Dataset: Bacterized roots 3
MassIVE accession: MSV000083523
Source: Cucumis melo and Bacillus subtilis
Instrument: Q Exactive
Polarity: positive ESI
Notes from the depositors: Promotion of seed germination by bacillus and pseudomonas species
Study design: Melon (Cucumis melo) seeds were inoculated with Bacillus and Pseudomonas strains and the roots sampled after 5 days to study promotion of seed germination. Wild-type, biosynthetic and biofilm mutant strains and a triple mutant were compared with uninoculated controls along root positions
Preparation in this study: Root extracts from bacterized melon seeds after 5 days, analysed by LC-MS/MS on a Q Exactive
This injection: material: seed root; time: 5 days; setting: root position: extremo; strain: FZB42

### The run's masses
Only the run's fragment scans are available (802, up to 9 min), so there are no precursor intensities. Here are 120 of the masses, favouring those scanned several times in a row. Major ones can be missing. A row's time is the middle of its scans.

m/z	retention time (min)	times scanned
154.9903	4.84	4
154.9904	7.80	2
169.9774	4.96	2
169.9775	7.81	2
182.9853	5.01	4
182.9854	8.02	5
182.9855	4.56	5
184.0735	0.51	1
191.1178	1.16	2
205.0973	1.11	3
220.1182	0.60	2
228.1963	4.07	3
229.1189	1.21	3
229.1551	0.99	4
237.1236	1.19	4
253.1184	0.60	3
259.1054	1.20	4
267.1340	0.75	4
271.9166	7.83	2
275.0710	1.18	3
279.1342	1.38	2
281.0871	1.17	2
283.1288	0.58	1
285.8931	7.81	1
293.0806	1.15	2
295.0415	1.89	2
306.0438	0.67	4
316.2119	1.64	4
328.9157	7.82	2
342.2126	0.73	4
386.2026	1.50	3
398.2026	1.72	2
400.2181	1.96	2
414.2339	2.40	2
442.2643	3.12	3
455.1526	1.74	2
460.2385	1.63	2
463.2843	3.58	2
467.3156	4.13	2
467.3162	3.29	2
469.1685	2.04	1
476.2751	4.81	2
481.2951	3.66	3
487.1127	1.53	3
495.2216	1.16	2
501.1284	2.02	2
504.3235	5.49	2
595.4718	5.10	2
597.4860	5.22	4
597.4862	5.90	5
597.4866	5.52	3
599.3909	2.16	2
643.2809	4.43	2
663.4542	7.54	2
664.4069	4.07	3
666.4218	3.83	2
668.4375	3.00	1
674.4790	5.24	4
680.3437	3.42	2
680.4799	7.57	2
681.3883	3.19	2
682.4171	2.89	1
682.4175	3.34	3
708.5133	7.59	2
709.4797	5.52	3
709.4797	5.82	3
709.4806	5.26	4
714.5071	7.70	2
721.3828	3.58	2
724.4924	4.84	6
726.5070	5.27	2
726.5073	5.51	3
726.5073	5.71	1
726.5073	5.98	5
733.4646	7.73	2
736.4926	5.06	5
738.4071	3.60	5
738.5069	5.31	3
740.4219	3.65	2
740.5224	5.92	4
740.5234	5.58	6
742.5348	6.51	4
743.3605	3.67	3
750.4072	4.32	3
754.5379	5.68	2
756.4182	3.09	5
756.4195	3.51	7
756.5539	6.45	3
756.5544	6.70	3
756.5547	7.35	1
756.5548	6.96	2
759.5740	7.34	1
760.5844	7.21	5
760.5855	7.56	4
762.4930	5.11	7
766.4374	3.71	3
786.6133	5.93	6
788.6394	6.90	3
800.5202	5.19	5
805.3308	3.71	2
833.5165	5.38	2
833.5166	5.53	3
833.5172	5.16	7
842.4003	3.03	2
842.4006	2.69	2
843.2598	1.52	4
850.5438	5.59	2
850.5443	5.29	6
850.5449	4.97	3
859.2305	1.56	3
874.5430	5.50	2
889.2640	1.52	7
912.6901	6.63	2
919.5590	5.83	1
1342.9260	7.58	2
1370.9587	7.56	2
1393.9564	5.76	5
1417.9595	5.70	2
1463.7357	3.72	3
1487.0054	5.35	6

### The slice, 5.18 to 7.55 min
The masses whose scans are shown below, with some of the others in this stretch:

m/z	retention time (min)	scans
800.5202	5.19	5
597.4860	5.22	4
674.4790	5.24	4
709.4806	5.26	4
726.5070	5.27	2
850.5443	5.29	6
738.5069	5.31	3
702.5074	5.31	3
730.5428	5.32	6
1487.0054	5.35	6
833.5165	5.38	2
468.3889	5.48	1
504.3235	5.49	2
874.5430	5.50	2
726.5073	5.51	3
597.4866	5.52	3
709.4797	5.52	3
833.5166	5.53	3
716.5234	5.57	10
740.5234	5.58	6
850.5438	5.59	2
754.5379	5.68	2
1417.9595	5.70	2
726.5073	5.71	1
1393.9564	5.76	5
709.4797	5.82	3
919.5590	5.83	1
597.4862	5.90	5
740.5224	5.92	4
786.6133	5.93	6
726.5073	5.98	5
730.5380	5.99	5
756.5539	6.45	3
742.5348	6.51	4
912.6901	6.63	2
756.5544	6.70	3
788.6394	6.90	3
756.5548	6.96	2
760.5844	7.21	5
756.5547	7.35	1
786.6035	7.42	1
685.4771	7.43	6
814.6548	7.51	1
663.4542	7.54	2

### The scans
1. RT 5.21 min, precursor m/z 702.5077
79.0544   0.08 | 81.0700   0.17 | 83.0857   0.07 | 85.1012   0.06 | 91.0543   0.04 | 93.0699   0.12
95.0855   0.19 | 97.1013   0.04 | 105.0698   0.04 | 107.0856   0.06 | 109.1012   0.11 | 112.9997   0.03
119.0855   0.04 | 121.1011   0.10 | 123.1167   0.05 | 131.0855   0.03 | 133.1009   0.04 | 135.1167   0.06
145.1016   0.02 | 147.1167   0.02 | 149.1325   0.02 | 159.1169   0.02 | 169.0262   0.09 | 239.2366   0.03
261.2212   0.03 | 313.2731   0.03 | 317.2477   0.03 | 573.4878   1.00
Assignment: Composition C38H73NO8P+; not identified further. Class: Glycerophospholipids.
Assigned peaks:
- 79.0544: C6H7+
- 81.0700: C6H9+
- 83.0857: C6H11+
- 85.1012: C6H13+
- 93.0699: C7H9+
- 95.0855: C7H11+
- 107.0856: C8H11+
- 109.1012: C8H13+
- 121.1011: C9H13+
- 123.1167: C9H15+
- 133.1009: C10H13+
- 135.1167: C10H15+
- 169.0262: C4H10O5P+
- 573.4878: C37H65O4+

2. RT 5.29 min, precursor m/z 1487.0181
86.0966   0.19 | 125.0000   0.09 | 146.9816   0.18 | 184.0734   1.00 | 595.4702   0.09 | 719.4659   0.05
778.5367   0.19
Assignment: Tentatively CCC=CCC=CCC=CCC=CCCCCC(=O)OC(COC(=O)CCCCCCCC=CCC=CCCCCCC)COP(=O)(O)OCC or a related isomer (C42H71O8P, [2M+NH4]+). Another ion of the same compound would help confirm this.
Assigned peaks:
- 86.0966: C5H12N+
- 125.0000: C2H6O4P+
- 184.0734: C5H15NO4P+

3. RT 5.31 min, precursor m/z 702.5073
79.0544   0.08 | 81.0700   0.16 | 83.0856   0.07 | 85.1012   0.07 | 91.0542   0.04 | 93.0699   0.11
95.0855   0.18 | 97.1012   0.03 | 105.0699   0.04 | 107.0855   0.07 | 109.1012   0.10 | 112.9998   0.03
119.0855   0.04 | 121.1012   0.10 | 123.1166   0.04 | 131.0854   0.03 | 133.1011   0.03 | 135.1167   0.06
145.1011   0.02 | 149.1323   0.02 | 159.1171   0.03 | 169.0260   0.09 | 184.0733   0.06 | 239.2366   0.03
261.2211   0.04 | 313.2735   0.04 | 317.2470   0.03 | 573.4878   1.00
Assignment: Composition C38H73NO8P+; not identified further. Class: Glycerophospholipids.
Assigned peaks:
- 79.0544: C6H7+
- 81.0700: C6H9+
- 83.0856: C6H11+
- 85.1012: C6H13+
- 91.0542: C7H7+
- 93.0699: C7H9+
- 95.0855: C7H11+
- 107.0855: C8H11+
- 109.1012: C8H13+
- 119.0855: C9H11+
- 121.1012: C9H13+
- 123.1166: C9H15+
- 135.1167: C10H15+
- 169.0260: C4H10O5P+
- 184.0733: C5H15NO4P+
- 573.4878: C37H65O4+

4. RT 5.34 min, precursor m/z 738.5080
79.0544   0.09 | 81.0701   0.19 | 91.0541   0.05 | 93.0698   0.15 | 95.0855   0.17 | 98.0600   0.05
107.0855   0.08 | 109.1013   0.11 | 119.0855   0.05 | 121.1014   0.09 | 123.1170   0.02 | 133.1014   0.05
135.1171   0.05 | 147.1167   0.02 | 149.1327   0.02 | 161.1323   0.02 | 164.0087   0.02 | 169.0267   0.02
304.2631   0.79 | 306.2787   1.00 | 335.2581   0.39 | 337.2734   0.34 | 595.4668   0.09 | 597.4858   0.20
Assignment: C41H73NO8P+; most likely C41H72NO8P as [M+H]+. No structure assigned. Class: Glycerophospholipids.
Assigned peaks:
- 79.0544: C6H7+
- 81.0701: C6H9+
- 91.0541: C7H7+
- 93.0698: C7H9+
- 95.0855: C7H11+
- 98.0600: C5H8NO+
- 107.0855: C8H11+
- 109.1013: C8H13+
- 119.0855: C9H11+
- 121.1014: C9H13+
- 133.1014: C10H13+
- 135.1171: C10H15+
- 304.2631: C20H34NO+
- 306.2787: C20H36NO+
- 335.2581: C21H35O3+
- 337.2734: C21H37O3+

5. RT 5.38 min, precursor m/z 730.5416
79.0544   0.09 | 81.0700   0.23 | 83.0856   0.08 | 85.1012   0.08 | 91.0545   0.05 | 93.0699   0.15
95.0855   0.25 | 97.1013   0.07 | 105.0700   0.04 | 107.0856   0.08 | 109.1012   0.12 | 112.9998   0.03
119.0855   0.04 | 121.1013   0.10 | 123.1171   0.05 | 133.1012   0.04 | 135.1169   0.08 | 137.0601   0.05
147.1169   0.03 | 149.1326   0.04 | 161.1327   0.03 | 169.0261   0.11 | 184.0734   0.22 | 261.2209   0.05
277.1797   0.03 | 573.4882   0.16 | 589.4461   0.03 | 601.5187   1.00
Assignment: C40H77NO8P+; most likely C40H76NO8P as [M+H]+. No structure assigned. Class: Glycerophospholipids.
Assigned peaks:
- 79.0544: C6H7+
- 81.0700: C6H9+
- 83.0856: C6H11+
- 85.1012: C6H13+
- 91.0545: C7H7+
- 93.0699: C7H9+
- 95.0855: C7H11+
- 97.1013: C7H13+
- 107.0856: C8H11+
- 109.1012: C8H13+
- 119.0855: C9H11+
- 121.1013: C9H13+
- 123.1171: C9H15+
- 133.1012: C10H13+
- 135.1169: C10H15+
- 137.0601: C8H9O2+
- 169.0261: C4H10O5P+
- 184.0734: C5H15NO4P+
- 261.2209: C18H29O+
- 573.4882: C37H65O4+
- 601.5187: C39H69O4+
Ranked candidates for C40H73O8P [M+NH4]+:
- 0.19 CCC=CCC=CCC=CCCCCCCCC(=O)OC(COC(=O)CCCCCCCCCCCCCCCCC)COP(=O)(O)OC
- 0.81 none of these

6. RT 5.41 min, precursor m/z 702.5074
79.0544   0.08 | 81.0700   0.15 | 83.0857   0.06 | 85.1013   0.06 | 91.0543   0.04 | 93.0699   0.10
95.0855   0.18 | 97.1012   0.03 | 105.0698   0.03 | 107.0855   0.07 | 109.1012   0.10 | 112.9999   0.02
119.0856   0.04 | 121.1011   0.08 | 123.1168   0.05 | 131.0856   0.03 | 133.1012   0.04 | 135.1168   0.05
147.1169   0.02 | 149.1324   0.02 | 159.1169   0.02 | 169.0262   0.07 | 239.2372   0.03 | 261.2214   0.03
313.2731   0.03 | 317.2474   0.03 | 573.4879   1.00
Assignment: Composition C38H73NO8P+; not identified further. Class: Glycerophospholipids.
Assigned peaks:
- 79.0544: C6H7+
- 81.0700: C6H9+
- 83.0857: C6H11+
- 85.1013: C6H13+
- 93.0699: C7H9+
- 95.0855: C7H11+
- 107.0855: C8H11+
- 109.1012: C8H13+
- 121.1011: C9H13+
- 123.1168: C9H15+
- 135.1168: C10H15+
- 169.0262: C4H10O5P+
- 573.4879: C37H65O4+

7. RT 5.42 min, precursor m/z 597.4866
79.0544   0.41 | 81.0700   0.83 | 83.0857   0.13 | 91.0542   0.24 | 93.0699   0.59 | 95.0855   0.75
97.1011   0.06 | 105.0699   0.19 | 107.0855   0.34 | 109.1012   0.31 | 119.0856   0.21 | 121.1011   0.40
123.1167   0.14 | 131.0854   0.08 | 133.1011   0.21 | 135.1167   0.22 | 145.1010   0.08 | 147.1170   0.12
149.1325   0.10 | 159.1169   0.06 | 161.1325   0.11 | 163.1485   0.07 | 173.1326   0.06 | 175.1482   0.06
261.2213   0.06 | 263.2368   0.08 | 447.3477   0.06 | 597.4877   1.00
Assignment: Composition C39H65O4+; not identified further. Class: Glycerolipids.
Assigned peaks:
- 79.0544: C6H7+
- 81.0700: C6H9+
- 83.0857: C6H11+
- 91.0542: C7H7+
- 93.0699: C7H9+
- 95.0855: C7H11+
- 97.1011: C7H13+
- 105.0699: C8H9+
- 107.0855: C8H11+
- 109.1012: C8H13+
- 119.0856: C9H11+
- 121.1011: C9H13+
- 123.1167: C9H15+
- 131.0854: C10H11+
- 133.1011: C10H13+
- 135.1167: C10H15+
- 145.1010: C11H13+
- 147.1170: C11H15+
- 149.1325: C11H17+
- 159.1169: C12H15+
- 161.1325: C12H17+
- 163.1485: C12H19+
- 173.1326: C13H17+
- 175.1482: C13H19+
- 261.2213: C18H29O+
- 263.2368: C18H31O+
- 447.3477: C28H47O4+
- 597.4877: precursor

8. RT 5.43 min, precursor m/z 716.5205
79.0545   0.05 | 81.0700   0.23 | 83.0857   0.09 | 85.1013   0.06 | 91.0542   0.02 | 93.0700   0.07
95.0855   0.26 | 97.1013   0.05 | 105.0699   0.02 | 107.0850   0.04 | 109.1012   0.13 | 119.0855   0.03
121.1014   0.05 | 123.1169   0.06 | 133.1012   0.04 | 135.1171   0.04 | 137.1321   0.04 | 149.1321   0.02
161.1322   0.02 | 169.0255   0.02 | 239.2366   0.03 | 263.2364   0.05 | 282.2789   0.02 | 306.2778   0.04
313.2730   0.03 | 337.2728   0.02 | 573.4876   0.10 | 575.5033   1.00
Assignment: [M+H]+ of PE 34:2, C39H74NO8P (rule-based lipid annotation). Only the total of carbons and double bonds is known.
Assigned peaks:
- 79.0545: C6H7+
- 81.0700: C6H9+
- 83.0857: C6H11+
- 85.1013: C6H13+
- 93.0700: C7H9+
- 95.0855: C7H11+
- 97.1013: C7H13+
- 107.0850: C8H11+
- 109.1012: C8H13+
- 121.1014: C9H13+
- 123.1169: C9H15+
- 263.2364: C18H31O+
- 573.4876: C37H65O4+
- 575.5033: C37H67O4+

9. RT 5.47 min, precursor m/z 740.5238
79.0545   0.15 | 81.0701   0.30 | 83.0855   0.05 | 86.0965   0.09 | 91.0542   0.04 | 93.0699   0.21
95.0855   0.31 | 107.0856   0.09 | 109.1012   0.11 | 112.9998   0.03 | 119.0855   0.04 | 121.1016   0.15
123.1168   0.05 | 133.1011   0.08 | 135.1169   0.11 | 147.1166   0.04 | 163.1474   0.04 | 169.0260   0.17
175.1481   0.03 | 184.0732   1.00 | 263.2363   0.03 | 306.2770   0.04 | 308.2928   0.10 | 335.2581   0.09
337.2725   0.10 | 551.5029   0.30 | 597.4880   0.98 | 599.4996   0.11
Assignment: Composition C41H75NO8P+; not identified further. Class: Glycerophospholipids.
Assigned peaks:
- 79.0545: C6H7+
- 81.0701: C6H9+
- 83.0855: C6H11+
- 86.0965: C5H12N+
- 93.0699: C7H9+
- 95.0855: C7H11+
- 107.0856: C8H11+
- 109.1012: C8H13+
- 121.1016: C9H13+
- 123.1168: C9H15+
- 133.1011: C10H13+
- 135.1169: C10H15+
- 147.1166: C11H15+
- 169.0260: C4H10O5P+
- 184.0732: C5H15NO4P+
- 335.2581: C21H35O3+
- 337.2725: C21H37O3+
- 551.5029: C35H67O4+

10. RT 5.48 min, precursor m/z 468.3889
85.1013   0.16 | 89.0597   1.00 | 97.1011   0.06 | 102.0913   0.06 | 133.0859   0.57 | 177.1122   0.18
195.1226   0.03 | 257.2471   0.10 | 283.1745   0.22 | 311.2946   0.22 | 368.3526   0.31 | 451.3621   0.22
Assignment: Composition C24H54NO7+; not identified further. Class: Organooxygen compounds.
Assigned peaks:
- 85.1013: C6H13+
- 97.1011: C7H13+
- 257.2471: C16H33O2+
- 283.1745: C12H27O7+
- 368.3526: C23H46NO2+
- 451.3621: C24H51O7+ (NH3 lost)

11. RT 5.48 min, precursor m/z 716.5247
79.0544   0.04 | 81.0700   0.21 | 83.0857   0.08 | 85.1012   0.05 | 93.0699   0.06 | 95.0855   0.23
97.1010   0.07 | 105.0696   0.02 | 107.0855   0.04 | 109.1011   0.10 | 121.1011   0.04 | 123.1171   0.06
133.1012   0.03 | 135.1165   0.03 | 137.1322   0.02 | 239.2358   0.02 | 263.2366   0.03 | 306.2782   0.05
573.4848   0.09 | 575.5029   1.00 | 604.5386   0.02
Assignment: Fragments are those of a phosphatidylethanolamine. Mass fits PE 34:2, C39H74NO8P, as [M+H]+.
Assigned peaks:
- 79.0544: C6H7+
- 81.0700: C6H9+
- 83.0857: C6H11+
- 85.1012: C6H13+
- 93.0699: C7H9+
- 95.0855: C7H11+
- 97.1010: C7H13+
- 107.0855: C8H11+
- 109.1011: C8H13+
- 121.1011: C9H13+
- 123.1171: C9H15+
- 306.2782: C20H36NO+
- 573.4848: C37H65O4+
- 575.5029: C37H67O4+

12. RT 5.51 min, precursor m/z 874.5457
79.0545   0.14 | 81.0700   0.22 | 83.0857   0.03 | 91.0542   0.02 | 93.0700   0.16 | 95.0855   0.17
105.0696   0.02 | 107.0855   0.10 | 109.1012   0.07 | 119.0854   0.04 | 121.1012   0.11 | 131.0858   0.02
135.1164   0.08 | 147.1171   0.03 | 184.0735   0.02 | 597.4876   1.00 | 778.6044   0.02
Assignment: Level 3: PI 36:5 | C45H77O13P | [M+NH4]+. Sum composition; the individual chains are not resolved.
Assigned peaks:
- 79.0545: C6H7+
- 81.0700: C6H9+
- 93.0700: C7H9+
- 95.0855: C7H11+
- 107.0855: C8H11+
- 109.1012: C8H13+
- 121.1012: C9H13+
- 135.1164: C10H15+

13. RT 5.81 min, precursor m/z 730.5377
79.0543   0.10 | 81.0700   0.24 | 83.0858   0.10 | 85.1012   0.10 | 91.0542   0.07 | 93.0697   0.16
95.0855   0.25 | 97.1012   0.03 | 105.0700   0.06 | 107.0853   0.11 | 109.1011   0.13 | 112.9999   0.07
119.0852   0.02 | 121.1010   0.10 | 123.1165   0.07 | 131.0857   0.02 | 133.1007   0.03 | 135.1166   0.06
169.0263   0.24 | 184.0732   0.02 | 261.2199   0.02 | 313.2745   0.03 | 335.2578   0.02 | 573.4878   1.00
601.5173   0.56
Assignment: C40H77NO8P+; most likely C40H73O8P as [M+NH4]+. No structure assigned. Class: Glycerophospholipids.
Assigned peaks:
- 79.0543: C6H7+
- 81.0700: C6H9+
- 83.0858: C6H11+
- 85.1012: C6H13+
- 91.0542: C7H7+
- 93.0697: C7H9+
- 95.0855: C7H11+
- 105.0700: C8H9+
- 107.0853: C8H11+
- 109.1011: C8H13+
- 112.9999: CH6O4P+
- 121.1010: C9H13+
- 123.1165: C9H15+
- 135.1166: C10H15+
- 169.0263: C4H10O5P+
- 573.4878: C37H65O4+
- 601.5173: C39H69O4+
Ranked candidates for C40H73O8P [M+NH4]+:
- 0.10 CCC=CCC=CCC=CCCCCCCCCCC(=O)OC(COC(=O)CCCCCCCCCCCCCCC)COP(=O)(O)OC
- 0.05 CCC=CCC=CCC=CCCCCCCCC(=O)OC(COC(=O)CCCCCCCCCCCCCCC)COP(=O)(O)OCCC (in silico)
- 0.04 CCC=CCC=CCC=CCCCCCCCC(=O)OC(COC(=O)CCCCCCCCCCCCCCCCC)COP(=O)(O)OC
- 0.81 none of these

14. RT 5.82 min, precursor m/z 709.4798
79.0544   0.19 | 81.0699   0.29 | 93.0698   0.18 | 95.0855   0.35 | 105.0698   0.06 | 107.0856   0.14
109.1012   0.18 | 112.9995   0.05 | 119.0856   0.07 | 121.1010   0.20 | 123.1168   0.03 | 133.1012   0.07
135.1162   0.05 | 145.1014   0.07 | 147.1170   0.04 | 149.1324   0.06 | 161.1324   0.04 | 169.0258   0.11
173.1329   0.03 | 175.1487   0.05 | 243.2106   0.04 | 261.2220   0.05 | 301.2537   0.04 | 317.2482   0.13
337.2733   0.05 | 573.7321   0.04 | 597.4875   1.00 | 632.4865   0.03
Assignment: Tentatively CCC=CCC=CCC=CCCCCCCCC(=O)OC(COC(=O)CCCCCCCC=CCC=CCCCCC)COP(=O)(O)OC or a related isomer (C40H69O8P, [M+H]+). Class: Glycerophospholipids.
Assigned peaks:
- 79.0544: C6H7+
- 81.0699: C6H9+
- 93.0698: C7H9+
- 95.0855: C7H11+
- 105.0698: C8H9+
- 107.0856: C8H11+
- 109.1012: C8H13+
- 112.9995: CH6O4P+
- 119.0856: C9H11+
- 121.1010: C9H13+
- 133.1012: C10H13+
- 135.1162: C10H15+
- 145.1014: C11H13+
- 149.1324: C11H17+
- 169.0258: C4H10O5P+
- 175.1487: C13H19+
- 243.2106: C18H27+
- 261.2220: C18H29O+
- 317.2482: C21H33O2+
- 337.2733: C21H37O3+
- 597.4875: C39H65O4+

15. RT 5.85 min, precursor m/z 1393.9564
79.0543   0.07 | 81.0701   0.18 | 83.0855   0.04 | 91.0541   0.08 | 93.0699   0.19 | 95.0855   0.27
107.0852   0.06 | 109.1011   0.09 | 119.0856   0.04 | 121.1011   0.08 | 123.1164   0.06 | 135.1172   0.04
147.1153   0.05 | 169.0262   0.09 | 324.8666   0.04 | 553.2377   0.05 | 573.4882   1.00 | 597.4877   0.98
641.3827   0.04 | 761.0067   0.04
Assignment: Composition C78H139O16P2+; not identified further. Another ion of the same compound would help confirm this. Some main peaks are unassigned, so the spectrum may be mixed.

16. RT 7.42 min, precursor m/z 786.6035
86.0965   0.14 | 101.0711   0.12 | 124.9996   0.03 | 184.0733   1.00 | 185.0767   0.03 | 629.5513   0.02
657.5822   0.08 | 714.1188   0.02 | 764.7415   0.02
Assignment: [M+H]+ of PC 36:2, C44H84NO8P (rule-based lipid annotation).
Assigned peaks:
- 86.0965: C5H12N+
- 184.0733: C5H15NO4P+
- 657.5822: C43H77O4+

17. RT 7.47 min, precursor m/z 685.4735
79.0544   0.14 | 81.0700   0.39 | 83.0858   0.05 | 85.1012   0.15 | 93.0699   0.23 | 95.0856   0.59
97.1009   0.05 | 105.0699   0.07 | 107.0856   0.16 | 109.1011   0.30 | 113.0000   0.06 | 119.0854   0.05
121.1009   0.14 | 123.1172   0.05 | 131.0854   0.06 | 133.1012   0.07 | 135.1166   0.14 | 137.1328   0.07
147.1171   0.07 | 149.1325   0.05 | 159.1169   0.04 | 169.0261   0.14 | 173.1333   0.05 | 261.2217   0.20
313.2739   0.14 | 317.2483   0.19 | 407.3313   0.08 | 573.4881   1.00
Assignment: Fragments with one fitting formula: 147.1171 C11H15+, 137.1328 C10H17+, 135.1166 C10H15+, 133.1012 C10H13+, 131.0854 C10H11+, 123.1172 C9H15+, 121.1009 C9H13+, 109.1011 C8H13+, 107.0856 C8H11+, 105.0699 C8H9+, 95.0856 C7H11+, 93.0699 C7H9+, 85.1012 C6H13+, 81.0700 C6H9+, 79.0544 C6H7+.

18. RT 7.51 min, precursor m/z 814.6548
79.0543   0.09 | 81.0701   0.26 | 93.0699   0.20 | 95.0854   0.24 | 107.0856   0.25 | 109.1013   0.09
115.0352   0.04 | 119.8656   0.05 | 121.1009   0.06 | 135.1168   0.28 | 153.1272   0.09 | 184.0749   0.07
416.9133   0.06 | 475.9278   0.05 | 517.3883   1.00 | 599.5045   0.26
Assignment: Fragments with one fitting formula: 135.1168 C10H15+, 121.1009 C9H13+, 109.1013 C8H13+, 107.0856 C8H11+, 95.0854 C7H11+, 93.0699 C7H9+, 81.0701 C6H9+, 79.0543 C6H7+.

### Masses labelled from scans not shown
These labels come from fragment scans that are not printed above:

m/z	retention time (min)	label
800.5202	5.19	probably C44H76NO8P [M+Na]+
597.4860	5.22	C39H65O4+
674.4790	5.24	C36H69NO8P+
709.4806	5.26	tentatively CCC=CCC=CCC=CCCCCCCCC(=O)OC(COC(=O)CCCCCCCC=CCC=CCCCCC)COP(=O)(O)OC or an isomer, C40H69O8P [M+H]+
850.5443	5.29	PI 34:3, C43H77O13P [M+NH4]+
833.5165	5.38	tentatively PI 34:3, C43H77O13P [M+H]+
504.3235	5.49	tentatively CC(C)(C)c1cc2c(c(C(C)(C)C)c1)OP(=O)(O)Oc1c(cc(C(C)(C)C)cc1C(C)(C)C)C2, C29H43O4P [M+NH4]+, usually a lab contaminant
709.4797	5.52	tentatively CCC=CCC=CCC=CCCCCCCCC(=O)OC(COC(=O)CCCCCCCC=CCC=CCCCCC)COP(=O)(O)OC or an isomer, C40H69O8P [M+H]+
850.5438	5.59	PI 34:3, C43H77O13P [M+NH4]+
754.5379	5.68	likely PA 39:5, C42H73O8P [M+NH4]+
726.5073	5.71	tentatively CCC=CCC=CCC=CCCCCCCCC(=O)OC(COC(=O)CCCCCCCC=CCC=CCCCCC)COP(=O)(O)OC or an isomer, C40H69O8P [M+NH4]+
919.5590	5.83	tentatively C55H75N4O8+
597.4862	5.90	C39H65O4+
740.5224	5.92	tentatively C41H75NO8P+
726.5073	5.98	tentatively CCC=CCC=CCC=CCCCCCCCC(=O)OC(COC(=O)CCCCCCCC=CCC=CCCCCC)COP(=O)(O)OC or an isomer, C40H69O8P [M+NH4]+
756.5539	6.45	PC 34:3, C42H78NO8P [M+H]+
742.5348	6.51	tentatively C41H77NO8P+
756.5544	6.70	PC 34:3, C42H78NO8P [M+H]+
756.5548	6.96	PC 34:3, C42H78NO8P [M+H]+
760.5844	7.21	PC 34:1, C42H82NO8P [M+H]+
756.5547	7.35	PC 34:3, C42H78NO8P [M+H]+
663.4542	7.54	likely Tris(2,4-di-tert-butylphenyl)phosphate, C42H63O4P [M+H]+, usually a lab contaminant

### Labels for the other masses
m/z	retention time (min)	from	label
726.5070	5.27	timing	probably [M+NH4]+ of the molecule that gives 709.4806 (C40H69O8P)
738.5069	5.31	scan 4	probably C41H72NO8P [M+H]+
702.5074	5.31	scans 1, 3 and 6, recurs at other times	C38H73NO8P+ (perhaps background, or a peak's tail)
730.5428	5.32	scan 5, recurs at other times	probably C40H76NO8P [M+H]+ (perhaps background, or a peak's tail)
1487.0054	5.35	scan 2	tentatively CCC=CCC=CCC=CCC=CCCCCC(=O)OC(COC(=O)CCCCCCCC=CCC=CCCCCCC)COP(=O)(O)OCC or an isomer, C42H71O8P [2M+NH4]+
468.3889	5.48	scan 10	C24H54NO7+
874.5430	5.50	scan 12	PI 36:5, C45H77O13P [M+NH4]+
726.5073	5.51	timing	probably [M+NH4]+ of the molecule that gives 709.4797 (C40H69O8P)
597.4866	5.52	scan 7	C39H65O4+
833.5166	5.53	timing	probably [M+H]+ of the molecule that gives 850.5438 (PI 34:3)
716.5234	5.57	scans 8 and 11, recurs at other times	PE 34:2, C39H74NO8P [M+H]+ (perhaps background, or a peak's tail)
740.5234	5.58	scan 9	C41H75NO8P+
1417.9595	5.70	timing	probably [2M+H]+ of the molecule that gives 726.5073 (C40H69O8P)
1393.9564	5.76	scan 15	probably C78H139O16P2+ (the spectrum may be mixed)
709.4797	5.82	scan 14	tentatively CCC=CCC=CCC=CCCCCCCCC(=O)OC(COC(=O)CCCCCCCC=CCC=CCCCCC)COP(=O)(O)OC or an isomer, C40H69O8P [M+H]+
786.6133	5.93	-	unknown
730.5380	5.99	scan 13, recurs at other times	probably C40H73O8P [M+NH4]+ (perhaps background, or a peak's tail)
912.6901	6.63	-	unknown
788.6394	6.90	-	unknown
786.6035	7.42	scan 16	PC 36:2, C44H84NO8P [M+H]+
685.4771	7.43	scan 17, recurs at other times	unknown (perhaps background, or a peak's tail)
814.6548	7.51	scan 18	unknown

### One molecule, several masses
- At 5.26 min, 2 masses probably come from one molecule, tentatively CCC=CCC=CCC=CCCCCCCCC(=O)OC(COC(=O)CCCCCCCC=CCC=CCCCCC)COP(=O)(O)OC or an isomer (C40H69O8P): 709.4806 [M+H]+ and 726.5070 [M+NH4]+.
- At 5.52 min, 2 masses probably come from one molecule, tentatively CCC=CCC=CCC=CCCCCCCCC(=O)OC(COC(=O)CCCCCCCC=CCC=CCCCCC)COP(=O)(O)OC or an isomer (C40H69O8P): 709.4797 [M+H]+ and 726.5073 [M+NH4]+.
- At 5.59 min, 2 masses probably come from one molecule, PI 34:3 (C43H77O13P): 850.5438 [M+NH4]+ and 833.5166 [M+H]+.
- At 5.71 min, 2 masses probably come from one molecule, tentatively CCC=CCC=CCC=CCCCCCCCC(=O)OC(COC(=O)CCCCCCCC=CCC=CCCCCC)COP(=O)(O)OC or an isomer (C40H69O8P): 726.5073 [M+NH4]+ and 1417.9595 [2M+H]+.